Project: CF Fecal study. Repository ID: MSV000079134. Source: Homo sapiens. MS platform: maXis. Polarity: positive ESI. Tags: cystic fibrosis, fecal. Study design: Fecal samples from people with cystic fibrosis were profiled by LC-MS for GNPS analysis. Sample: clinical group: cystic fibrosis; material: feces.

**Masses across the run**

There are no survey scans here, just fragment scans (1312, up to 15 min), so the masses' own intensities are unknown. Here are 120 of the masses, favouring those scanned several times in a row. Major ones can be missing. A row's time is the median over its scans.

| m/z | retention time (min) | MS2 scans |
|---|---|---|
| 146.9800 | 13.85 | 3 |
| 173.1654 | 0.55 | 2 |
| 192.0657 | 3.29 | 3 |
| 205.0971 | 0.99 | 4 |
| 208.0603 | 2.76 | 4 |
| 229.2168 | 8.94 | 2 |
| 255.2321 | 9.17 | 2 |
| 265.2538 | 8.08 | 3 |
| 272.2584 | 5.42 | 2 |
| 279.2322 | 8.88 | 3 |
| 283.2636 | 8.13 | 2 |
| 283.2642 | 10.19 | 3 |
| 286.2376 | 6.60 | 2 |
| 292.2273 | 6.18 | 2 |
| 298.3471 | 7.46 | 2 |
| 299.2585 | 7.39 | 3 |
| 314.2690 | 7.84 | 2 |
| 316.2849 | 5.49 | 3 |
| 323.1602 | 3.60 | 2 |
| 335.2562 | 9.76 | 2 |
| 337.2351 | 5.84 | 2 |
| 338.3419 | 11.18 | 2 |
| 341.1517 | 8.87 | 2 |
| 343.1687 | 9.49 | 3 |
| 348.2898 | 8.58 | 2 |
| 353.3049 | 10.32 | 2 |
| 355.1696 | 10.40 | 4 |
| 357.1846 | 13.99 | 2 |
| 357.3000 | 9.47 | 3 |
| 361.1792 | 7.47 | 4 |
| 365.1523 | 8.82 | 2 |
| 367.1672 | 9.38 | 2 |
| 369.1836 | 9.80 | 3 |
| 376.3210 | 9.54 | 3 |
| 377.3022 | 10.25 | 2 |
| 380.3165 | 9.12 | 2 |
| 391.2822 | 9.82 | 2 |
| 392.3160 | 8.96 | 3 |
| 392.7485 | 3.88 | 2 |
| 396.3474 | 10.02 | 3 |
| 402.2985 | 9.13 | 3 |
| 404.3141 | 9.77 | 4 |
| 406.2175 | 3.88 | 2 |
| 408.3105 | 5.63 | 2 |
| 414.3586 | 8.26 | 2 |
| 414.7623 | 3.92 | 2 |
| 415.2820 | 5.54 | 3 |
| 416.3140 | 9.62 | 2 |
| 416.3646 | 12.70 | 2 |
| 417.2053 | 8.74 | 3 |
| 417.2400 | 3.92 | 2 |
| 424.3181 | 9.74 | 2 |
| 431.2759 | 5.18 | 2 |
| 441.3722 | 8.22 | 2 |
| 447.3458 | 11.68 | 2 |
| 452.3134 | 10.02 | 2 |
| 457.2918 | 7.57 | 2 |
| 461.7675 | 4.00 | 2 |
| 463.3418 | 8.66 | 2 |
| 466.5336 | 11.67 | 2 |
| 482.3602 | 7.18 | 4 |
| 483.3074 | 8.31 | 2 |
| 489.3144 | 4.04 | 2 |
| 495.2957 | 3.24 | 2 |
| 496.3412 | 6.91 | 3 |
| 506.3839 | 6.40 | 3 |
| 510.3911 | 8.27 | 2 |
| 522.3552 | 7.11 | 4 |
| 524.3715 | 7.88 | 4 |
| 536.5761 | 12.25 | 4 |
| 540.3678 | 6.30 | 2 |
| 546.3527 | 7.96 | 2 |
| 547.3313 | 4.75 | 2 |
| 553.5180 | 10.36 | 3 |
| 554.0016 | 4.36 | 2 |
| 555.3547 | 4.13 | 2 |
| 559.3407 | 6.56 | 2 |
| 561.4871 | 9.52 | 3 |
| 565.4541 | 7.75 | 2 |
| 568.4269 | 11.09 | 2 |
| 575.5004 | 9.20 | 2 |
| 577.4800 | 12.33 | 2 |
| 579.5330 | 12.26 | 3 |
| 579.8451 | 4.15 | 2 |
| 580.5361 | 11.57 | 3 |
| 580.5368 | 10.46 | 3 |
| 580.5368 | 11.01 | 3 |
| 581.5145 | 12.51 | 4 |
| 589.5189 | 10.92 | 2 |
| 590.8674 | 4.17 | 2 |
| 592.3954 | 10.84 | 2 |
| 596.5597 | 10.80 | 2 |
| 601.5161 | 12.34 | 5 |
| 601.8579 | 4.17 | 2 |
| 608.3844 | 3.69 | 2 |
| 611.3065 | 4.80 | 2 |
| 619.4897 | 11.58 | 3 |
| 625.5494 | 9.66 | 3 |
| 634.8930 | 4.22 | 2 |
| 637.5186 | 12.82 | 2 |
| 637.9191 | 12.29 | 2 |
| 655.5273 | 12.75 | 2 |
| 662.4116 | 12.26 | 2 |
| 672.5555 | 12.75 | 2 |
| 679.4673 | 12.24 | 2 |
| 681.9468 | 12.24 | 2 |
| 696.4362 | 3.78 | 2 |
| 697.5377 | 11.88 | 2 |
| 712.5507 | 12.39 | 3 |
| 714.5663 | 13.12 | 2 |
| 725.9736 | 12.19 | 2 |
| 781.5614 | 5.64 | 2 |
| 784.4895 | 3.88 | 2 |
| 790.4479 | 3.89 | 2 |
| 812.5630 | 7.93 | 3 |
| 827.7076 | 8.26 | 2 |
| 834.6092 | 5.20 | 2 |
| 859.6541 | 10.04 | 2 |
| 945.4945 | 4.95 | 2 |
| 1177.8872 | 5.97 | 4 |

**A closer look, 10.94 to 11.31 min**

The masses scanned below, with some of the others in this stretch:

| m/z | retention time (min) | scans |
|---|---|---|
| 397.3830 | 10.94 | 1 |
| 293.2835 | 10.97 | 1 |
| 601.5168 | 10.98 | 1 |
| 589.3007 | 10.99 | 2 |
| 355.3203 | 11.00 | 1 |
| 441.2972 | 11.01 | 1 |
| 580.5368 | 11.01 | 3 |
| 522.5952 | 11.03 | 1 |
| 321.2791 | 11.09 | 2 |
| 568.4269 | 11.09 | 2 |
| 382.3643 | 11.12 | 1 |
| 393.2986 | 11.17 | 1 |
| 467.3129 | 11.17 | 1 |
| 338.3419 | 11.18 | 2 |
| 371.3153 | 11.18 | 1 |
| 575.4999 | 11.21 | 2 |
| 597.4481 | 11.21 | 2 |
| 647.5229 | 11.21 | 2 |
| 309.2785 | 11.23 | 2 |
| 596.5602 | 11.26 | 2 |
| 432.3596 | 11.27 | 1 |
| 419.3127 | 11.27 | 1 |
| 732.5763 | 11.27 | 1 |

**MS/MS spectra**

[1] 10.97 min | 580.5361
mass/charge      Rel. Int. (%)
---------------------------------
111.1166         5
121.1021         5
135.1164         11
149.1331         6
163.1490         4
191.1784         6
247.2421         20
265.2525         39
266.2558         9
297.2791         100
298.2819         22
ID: Small ions: 149.1331 C11H17+, 135.1164 C10H15+, 121.1021 C9H13+, 111.1166 C8H15+.

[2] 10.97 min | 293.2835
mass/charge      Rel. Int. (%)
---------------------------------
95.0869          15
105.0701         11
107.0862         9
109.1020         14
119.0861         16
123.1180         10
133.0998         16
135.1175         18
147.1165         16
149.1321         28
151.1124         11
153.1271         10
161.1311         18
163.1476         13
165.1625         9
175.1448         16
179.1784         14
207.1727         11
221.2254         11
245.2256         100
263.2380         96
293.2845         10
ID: Composition C20H37O+; not identified further. (p = 0.96).
Peak assignments:
105.0701 = C8H9+
107.0862 = C8H11+
109.1020 = C8H13+
119.0861 = C9H11+
135.1175 = C10H15+
147.1165 = C11H15+
149.1321 = C11H17+
151.1124 = C10H15O+
153.1271 = C10H17O+
163.1476 = C12H19+
179.1784 = C13H23+
221.2254 = C16H29+ loss of C4H8O
245.2256 = C18H29+
263.2380 = C18H31O+ loss of C2H6
293.2845 = C20H37O+ precursor

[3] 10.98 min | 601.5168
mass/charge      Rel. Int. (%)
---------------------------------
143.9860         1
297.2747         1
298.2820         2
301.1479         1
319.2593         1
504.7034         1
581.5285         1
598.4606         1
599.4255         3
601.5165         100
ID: Best ion formula, uncertain: C37H70NaO4+. This ion alone may not settle the call.

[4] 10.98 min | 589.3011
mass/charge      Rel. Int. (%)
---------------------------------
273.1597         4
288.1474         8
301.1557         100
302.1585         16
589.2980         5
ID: Likely formula C33H40N4O6 ([M+H]+, ion C33H41N4O6+). (p = 0.78).
Ranked candidates for C33H40N4O6 [M+H]+:
CCC1=C(C)C(=Cc2[nH]c(Cc3[nH]c(C=C4NC(=O)C(CC)=C4C)c(C)c3CCC(=O)O)c(CCC(=O)O)c2C)NC1=O: 0.25
CCC1=C(C)C(=Cc2[nH]c(Cc3[nH]c(C=C4NC(=O)C(C)=C4CC)c(C)c3CCC(=O)O)c(CCC(=O)O)c2C)NC1=O: 0.20
CCC1=C(C)C(=O)N=C1Cc1[nH]c(Cc2[nH]c(CC3=NC(=O)C(C)=C3CC)c(C)c2CCC(=O)O)c(CCC(=O)O)c1C: 0.06
CCC1=C(C)C(=O)NC1=Cc1[nH]c(Cc2[nH]c(CC3=NC(=O)C(C)=C3CC)c(CCC(=O)O)c2C)c(C)c1CCC(=O)O: 0.04
not listed: 0.45
Peak assignments:
273.1597 = C16H21N2O2+
301.1557 = C17H21N2O3+
589.2980 = C33H41N4O6+ precursor

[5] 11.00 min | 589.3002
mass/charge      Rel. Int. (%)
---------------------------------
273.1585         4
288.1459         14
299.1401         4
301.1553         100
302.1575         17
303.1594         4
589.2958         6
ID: Likely formula C33H40N4O6 ([M+H]+, ion C33H41N4O6+). (p = 0.77).
Ranked candidates for C33H40N4O6 [M+H]+:
CCC1=C(C)C(=Cc2[nH]c(Cc3[nH]c(C=C4NC(=O)C(CC)=C4C)c(C)c3CCC(=O)O)c(CCC(=O)O)c2C)NC1=O: 0.25
CCC1=C(C)C(=Cc2[nH]c(Cc3[nH]c(C=C4NC(=O)C(C)=C4CC)c(C)c3CCC(=O)O)c(CCC(=O)O)c2C)NC1=O: 0.20
CCC1=C(C)C(=O)N=C1Cc1[nH]c(Cc2[nH]c(CC3=NC(=O)C(C)=C3CC)c(C)c2CCC(=O)O)c(CCC(=O)O)c1C: 0.06
CCC1=C(C)C(=O)NC1=Cc1[nH]c(Cc2[nH]c(CC3=NC(=O)C(C)=C3CC)c(CCC(=O)O)c2C)c(C)c1CCC(=O)O: 0.04
not listed: 0.45
Peak assignments:
273.1585 = C16H21N2O2+
288.1459 = C13H22NO6+
299.1401 = C17H19N2O3+
301.1553 = C17H21N2O3+
589.2958 = C33H41N4O6+ precursor

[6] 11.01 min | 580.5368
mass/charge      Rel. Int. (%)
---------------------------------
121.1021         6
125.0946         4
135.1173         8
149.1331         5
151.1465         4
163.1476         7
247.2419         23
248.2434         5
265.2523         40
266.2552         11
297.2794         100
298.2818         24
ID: Small ions: 163.1476 C12H19+, 149.1331 C11H17+, 135.1173 C10H15+, 121.1021 C9H13+.

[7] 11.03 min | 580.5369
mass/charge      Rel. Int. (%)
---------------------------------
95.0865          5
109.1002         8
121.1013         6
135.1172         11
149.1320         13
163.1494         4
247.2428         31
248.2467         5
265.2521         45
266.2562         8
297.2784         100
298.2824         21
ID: Small ions: 149.1320 C11H17+, 135.1172 C10H15+, 121.1013 C9H13+.

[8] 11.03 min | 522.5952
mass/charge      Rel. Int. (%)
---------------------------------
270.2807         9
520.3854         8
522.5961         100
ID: Best ion formula, uncertain: C36H76N+. This scan alone may not settle the call.

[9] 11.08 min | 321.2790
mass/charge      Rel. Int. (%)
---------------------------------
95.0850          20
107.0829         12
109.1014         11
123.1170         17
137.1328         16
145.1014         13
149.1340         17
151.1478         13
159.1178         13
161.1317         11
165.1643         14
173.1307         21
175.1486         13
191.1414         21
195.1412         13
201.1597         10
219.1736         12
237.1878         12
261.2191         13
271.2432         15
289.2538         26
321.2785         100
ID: Likely formula C21H36O2 ([M+H]+, ion C21H37O2+). (p = 0.92).
Peak assignments:
95.0850 = C7H11+
109.1014 = C8H13+
123.1170 = C9H15+
137.1328 = C10H17+
145.1014 = C11H13+
151.1478 = C11H19+
159.1178 = C12H15+
161.1317 = C12H17+
165.1643 = C12H21+
175.1486 = C13H19+
219.1736 = C15H23O+
271.2432 = C20H31+
289.2538 = C20H33O+ loss of CH4O
321.2785 = C21H37O2+ precursor

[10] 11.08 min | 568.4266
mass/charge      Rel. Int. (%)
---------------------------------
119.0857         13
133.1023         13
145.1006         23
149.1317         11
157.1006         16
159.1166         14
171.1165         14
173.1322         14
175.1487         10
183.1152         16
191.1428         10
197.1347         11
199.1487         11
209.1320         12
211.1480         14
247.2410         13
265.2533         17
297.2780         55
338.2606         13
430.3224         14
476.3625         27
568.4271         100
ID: Small ions: 173.1322 C13H17+, 171.1165 C13H15+, 159.1166 C12H15+, 157.1006 C12H13+, 149.1317 C11H17+, 145.1006 C11H13+, 119.0857 C9H11+.

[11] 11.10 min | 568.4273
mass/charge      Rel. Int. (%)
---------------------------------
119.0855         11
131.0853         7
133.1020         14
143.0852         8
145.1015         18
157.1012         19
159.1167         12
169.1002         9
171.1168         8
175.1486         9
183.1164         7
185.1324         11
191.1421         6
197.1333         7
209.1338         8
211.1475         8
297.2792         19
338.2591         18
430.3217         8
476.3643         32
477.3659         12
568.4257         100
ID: Small ions: 171.1168 C13H15+, 159.1167 C12H15+, 157.1012 C12H13+, 145.1015 C11H13+, 143.0852 C11H11+, 133.1020 C10H13+, 131.0853 C10H11+, 119.0855 C9H11+. Tentative formulas, best first: C36H59NO2P+, score 0.10.

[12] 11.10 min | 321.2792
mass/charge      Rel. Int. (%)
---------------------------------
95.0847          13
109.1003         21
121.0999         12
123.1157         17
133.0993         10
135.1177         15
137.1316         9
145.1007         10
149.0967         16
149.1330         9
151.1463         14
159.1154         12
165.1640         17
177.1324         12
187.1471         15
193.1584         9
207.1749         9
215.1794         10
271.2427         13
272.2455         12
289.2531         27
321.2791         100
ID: Likely formula C21H36O2 ([M+H]+, ion C21H37O2+). (p = 0.93).
Peak assignments:
95.0847 = C7H11+
109.1003 = C8H13+
135.1177 = C10H15+
137.1316 = C10H17+
145.1007 = C11H13+
149.0967 = C10H13O+
149.1330 = C11H17+
165.1640 = C12H21+
193.1584 = C13H21O+
207.1749 = C14H23O+
271.2427 = C20H31+
289.2531 = C20H33O+ loss of CH4O
321.2791 = C21H37O2+ precursor

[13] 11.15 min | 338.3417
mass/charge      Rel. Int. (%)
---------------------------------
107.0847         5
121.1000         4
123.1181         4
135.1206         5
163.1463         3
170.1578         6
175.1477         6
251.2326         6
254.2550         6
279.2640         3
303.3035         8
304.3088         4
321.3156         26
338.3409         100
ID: Composition C22H44NO+; not identified further. (p = 0.97).
Peak assignments:
107.0847 = C8H11+
175.1477 = C13H19+
303.3035 = C22H39+ loss of H2O + NH3
321.3156 = C22H41O+ loss of NH3
338.3409 = C22H44NO+ precursor

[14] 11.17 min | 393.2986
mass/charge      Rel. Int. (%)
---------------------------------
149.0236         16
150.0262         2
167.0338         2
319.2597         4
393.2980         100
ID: Best ion formula, uncertain: C22H42NaO4+. This scan alone may not settle the call.

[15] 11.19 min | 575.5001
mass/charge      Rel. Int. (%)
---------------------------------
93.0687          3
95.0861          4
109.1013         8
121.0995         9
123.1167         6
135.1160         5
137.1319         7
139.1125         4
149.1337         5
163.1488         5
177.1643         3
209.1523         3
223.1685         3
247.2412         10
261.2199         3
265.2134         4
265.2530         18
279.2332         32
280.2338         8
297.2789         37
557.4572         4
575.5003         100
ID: Best ion formula, uncertain: C35H68NaO4+. This scan alone may not settle the call. (p = 0.73).
Ranked candidates for C35H68O4 [M+Na]+:
3-hexadecanoyloxypropyl hexadecanoate, CCCCCCCCCCCCCCCC(=O)OCCCOC(=O)CCCCCCCCCCCCCCC: 0.05
2-hexadecanoyloxypropyl hexadecanoate, CCCCCCCCCCCCCCCC(=O)OCC(C)OC(=O)CCCCCCCCCCCCCCC: 0.03
methyl 18-hexadecanoyloxyoctadecanoate, CCCCCCCCCCCCCCCC(=O)OCCCCCCCCCCCCCCCCCC(=O)OC: 0.03
not listed: 0.89
Peak assignments:
95.0861 = C7H11+
109.1013 = C8H13+
123.1167 = C9H15+
135.1160 = C10H15+
137.1319 = C10H17+
139.1125 = C9H15O+
163.1488 = C12H19+
177.1643 = C13H21+
223.1685 = C14H23O2+
265.2134 = C15H30NaO2+
265.2530 = C18H33O+
279.2332 = C18H31O2+
297.2789 = C19H37O2+
575.5003 = C35H68NaO4+ precursor

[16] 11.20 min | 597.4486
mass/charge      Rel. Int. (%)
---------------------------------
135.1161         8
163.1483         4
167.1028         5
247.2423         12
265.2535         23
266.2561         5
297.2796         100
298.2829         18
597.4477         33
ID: Best ion formula, uncertain: C36H62NaO5+. This ion alone may not settle the call. (p = 0.67).
Peak assignments:
135.1161 = C10H15+
163.1483 = C12H19+
247.2423 = C18H31+
265.2535 = C18H33O+
297.2796 = C19H37O2+
597.4477 = C36H62NaO5+ precursor

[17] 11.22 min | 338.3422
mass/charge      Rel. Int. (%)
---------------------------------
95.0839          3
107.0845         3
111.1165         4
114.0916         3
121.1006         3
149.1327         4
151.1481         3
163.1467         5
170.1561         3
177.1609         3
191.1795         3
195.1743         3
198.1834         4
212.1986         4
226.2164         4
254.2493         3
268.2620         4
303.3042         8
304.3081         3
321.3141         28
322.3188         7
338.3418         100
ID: Tentatively the lipid FA 22:1 amide (C22H43NO, [M+H]+). (p = 0.62).
Peak assignments:
107.0845 = C8H11+
111.1165 = C8H15+
114.0916 = C6H12NO+
121.1006 = C9H13+
149.1327 = C11H17+
151.1481 = C11H19+
195.1743 = C13H23O+
226.2164 = C14H28NO+
254.2493 = C16H32NO+ loss of C6H12
268.2620 = C17H34NO+ loss of C5H10
303.3042 = C22H39+ loss of H2O + NH3
321.3141 = C22H41O+ loss of NH3
338.3418 = C22H44NO+ precursor

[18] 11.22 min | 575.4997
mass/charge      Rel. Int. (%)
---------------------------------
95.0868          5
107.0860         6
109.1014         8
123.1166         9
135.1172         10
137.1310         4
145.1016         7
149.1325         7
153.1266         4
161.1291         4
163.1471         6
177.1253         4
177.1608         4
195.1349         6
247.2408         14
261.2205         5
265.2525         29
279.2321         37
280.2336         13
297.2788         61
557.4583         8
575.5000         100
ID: Likely formula C35H68O4 ([M+Na]+, ion C35H68NaO4+). (p = 0.70). Likely class: Fatty Acyls. This scan alone may not settle the call.
Ranked candidates for C35H68O4 [M+Na]+:
3-hexadecanoyloxypropyl hexadecanoate, CCCCCCCCCCCCCCCC(=O)OCCCOC(=O)CCCCCCCCCCCCCCC: 0.05
2-hexadecanoyloxypropyl hexadecanoate, CCCCCCCCCCCCCCCC(=O)OCC(C)OC(=O)CCCCCCCCCCCCCCC: 0.03
methyl 18-hexadecanoyloxyoctadecanoate, CCCCCCCCCCCCCCCC(=O)OCCCCCCCCCCCCCCCCCC(=O)OC: 0.03
not listed: 0.89
Peak assignments:
107.0860 = C8H11+
109.1014 = C8H13+
123.1166 = C9H15+
135.1172 = C10H15+
145.1016 = C11H13+
149.1325 = C11H17+
153.1266 = C10H17O+
163.1471 = C12H19+
177.1253 = C10H18NaO+
195.1349 = C10H20NaO2+
265.2525 = C18H33O+
279.2321 = C18H31O2+
297.2788 = C19H37O2+
575.5000 = C35H68NaO4+ precursor

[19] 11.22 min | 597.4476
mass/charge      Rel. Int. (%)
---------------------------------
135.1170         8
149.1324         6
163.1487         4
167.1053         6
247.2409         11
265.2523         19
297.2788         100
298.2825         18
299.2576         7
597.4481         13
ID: Best ion formula, uncertain: C36H62NaO5+. This ion alone may not settle the call. (p = 0.61).
Peak assignments:
135.1170 = C10H15+
149.1324 = C11H17+
163.1487 = C12H19+
167.1053 = C8H16NaO2+
265.2523 = C18H33O+
297.2788 = C19H37O2+
299.2576 = C18H35O3+
597.4481 = C36H62NaO5+ precursor

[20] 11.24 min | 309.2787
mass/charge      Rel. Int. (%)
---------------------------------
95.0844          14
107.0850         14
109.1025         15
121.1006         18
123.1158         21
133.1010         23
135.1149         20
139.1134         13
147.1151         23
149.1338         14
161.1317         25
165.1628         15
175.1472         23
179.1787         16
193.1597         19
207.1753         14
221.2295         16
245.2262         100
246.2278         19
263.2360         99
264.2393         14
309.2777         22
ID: Likely formula C20H36O2 ([M+H]+, ion C20H37O2+). (p = 0.95).
Peak assignments:
107.0850 = C8H11+
121.1006 = C9H13+
123.1158 = C9H15+
133.1010 = C10H13+
161.1317 = C12H17+
165.1628 = C12H21+
179.1787 = C13H23+
193.1597 = C13H21O+
207.1753 = C14H23O+
245.2262 = C18H29+
263.2360 = C18H31O+ loss of C2H6O
309.2777 = C20H37O2+ precursor

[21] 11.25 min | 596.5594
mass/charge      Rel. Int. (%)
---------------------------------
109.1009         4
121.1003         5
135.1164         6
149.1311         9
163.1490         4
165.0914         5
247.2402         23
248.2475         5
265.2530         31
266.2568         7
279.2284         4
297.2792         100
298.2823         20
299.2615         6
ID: Likely formula C37H70O4 ([M+NH4]+, ion C37H74NO4+). (p = 0.80).
Peak assignments:
109.1009 = C8H13+
121.1003 = C9H13+
135.1164 = C10H15+
163.1490 = C12H19+
165.0914 = C10H13O2+
265.2530 = C18H33O+
297.2792 = C19H37O2+

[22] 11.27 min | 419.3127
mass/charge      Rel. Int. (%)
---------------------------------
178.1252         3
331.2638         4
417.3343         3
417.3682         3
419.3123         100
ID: Best ion formula, uncertain: C24H44NaO4+.

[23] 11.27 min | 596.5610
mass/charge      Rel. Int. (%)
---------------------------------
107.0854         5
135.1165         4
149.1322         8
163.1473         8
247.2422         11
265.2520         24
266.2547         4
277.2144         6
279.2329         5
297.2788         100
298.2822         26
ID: Likely formula C37H70O4 ([M+NH4]+, ion C37H74NO4+). (p = 0.80).
Peak assignments:
107.0854 = C8H11+
135.1165 = C10H15+
149.1322 = C11H17+
163.1473 = C12H19+
247.2422 = C18H31+
265.2520 = C18H33O+
277.2144 = C18H29O2+
279.2329 = C18H31O2+
297.2788 = C19H37O2+

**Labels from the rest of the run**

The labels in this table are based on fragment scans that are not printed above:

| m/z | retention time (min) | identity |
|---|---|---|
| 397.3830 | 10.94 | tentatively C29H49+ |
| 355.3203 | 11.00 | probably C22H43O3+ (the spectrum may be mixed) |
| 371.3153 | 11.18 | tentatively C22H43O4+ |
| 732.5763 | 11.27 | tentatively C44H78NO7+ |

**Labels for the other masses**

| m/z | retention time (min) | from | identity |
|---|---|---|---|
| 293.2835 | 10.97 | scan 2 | C20H37O+ |
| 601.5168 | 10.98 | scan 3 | tentatively C37H70NaO4+ |
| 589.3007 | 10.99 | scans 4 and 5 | probably C33H40N4O6 [M+H]+ |
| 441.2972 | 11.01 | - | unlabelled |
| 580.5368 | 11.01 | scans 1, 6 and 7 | unlabelled |
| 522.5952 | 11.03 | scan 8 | tentatively C36H76N+ |
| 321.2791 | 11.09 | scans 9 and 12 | probably C21H36O2 [M+H]+ |
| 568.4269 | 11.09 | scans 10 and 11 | unlabelled |
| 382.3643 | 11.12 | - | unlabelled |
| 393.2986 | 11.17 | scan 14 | tentatively C22H42NaO4+ |
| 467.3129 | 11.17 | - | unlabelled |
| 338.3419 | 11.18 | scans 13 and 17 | tentatively FA 22:1 amide, C22H43NO [M+H]+, usually a lab contaminant |
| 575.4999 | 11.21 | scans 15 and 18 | probably C35H68O4 [M+Na]+ |
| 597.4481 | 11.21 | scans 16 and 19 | tentatively C36H62NaO5+ |
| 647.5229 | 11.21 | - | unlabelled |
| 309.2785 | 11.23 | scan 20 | probably C20H36O2 [M+H]+ |
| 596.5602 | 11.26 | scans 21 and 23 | probably C37H70O4 [M+NH4]+ |
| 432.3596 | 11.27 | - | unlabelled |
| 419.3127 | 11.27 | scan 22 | tentatively C24H44NaO4+ |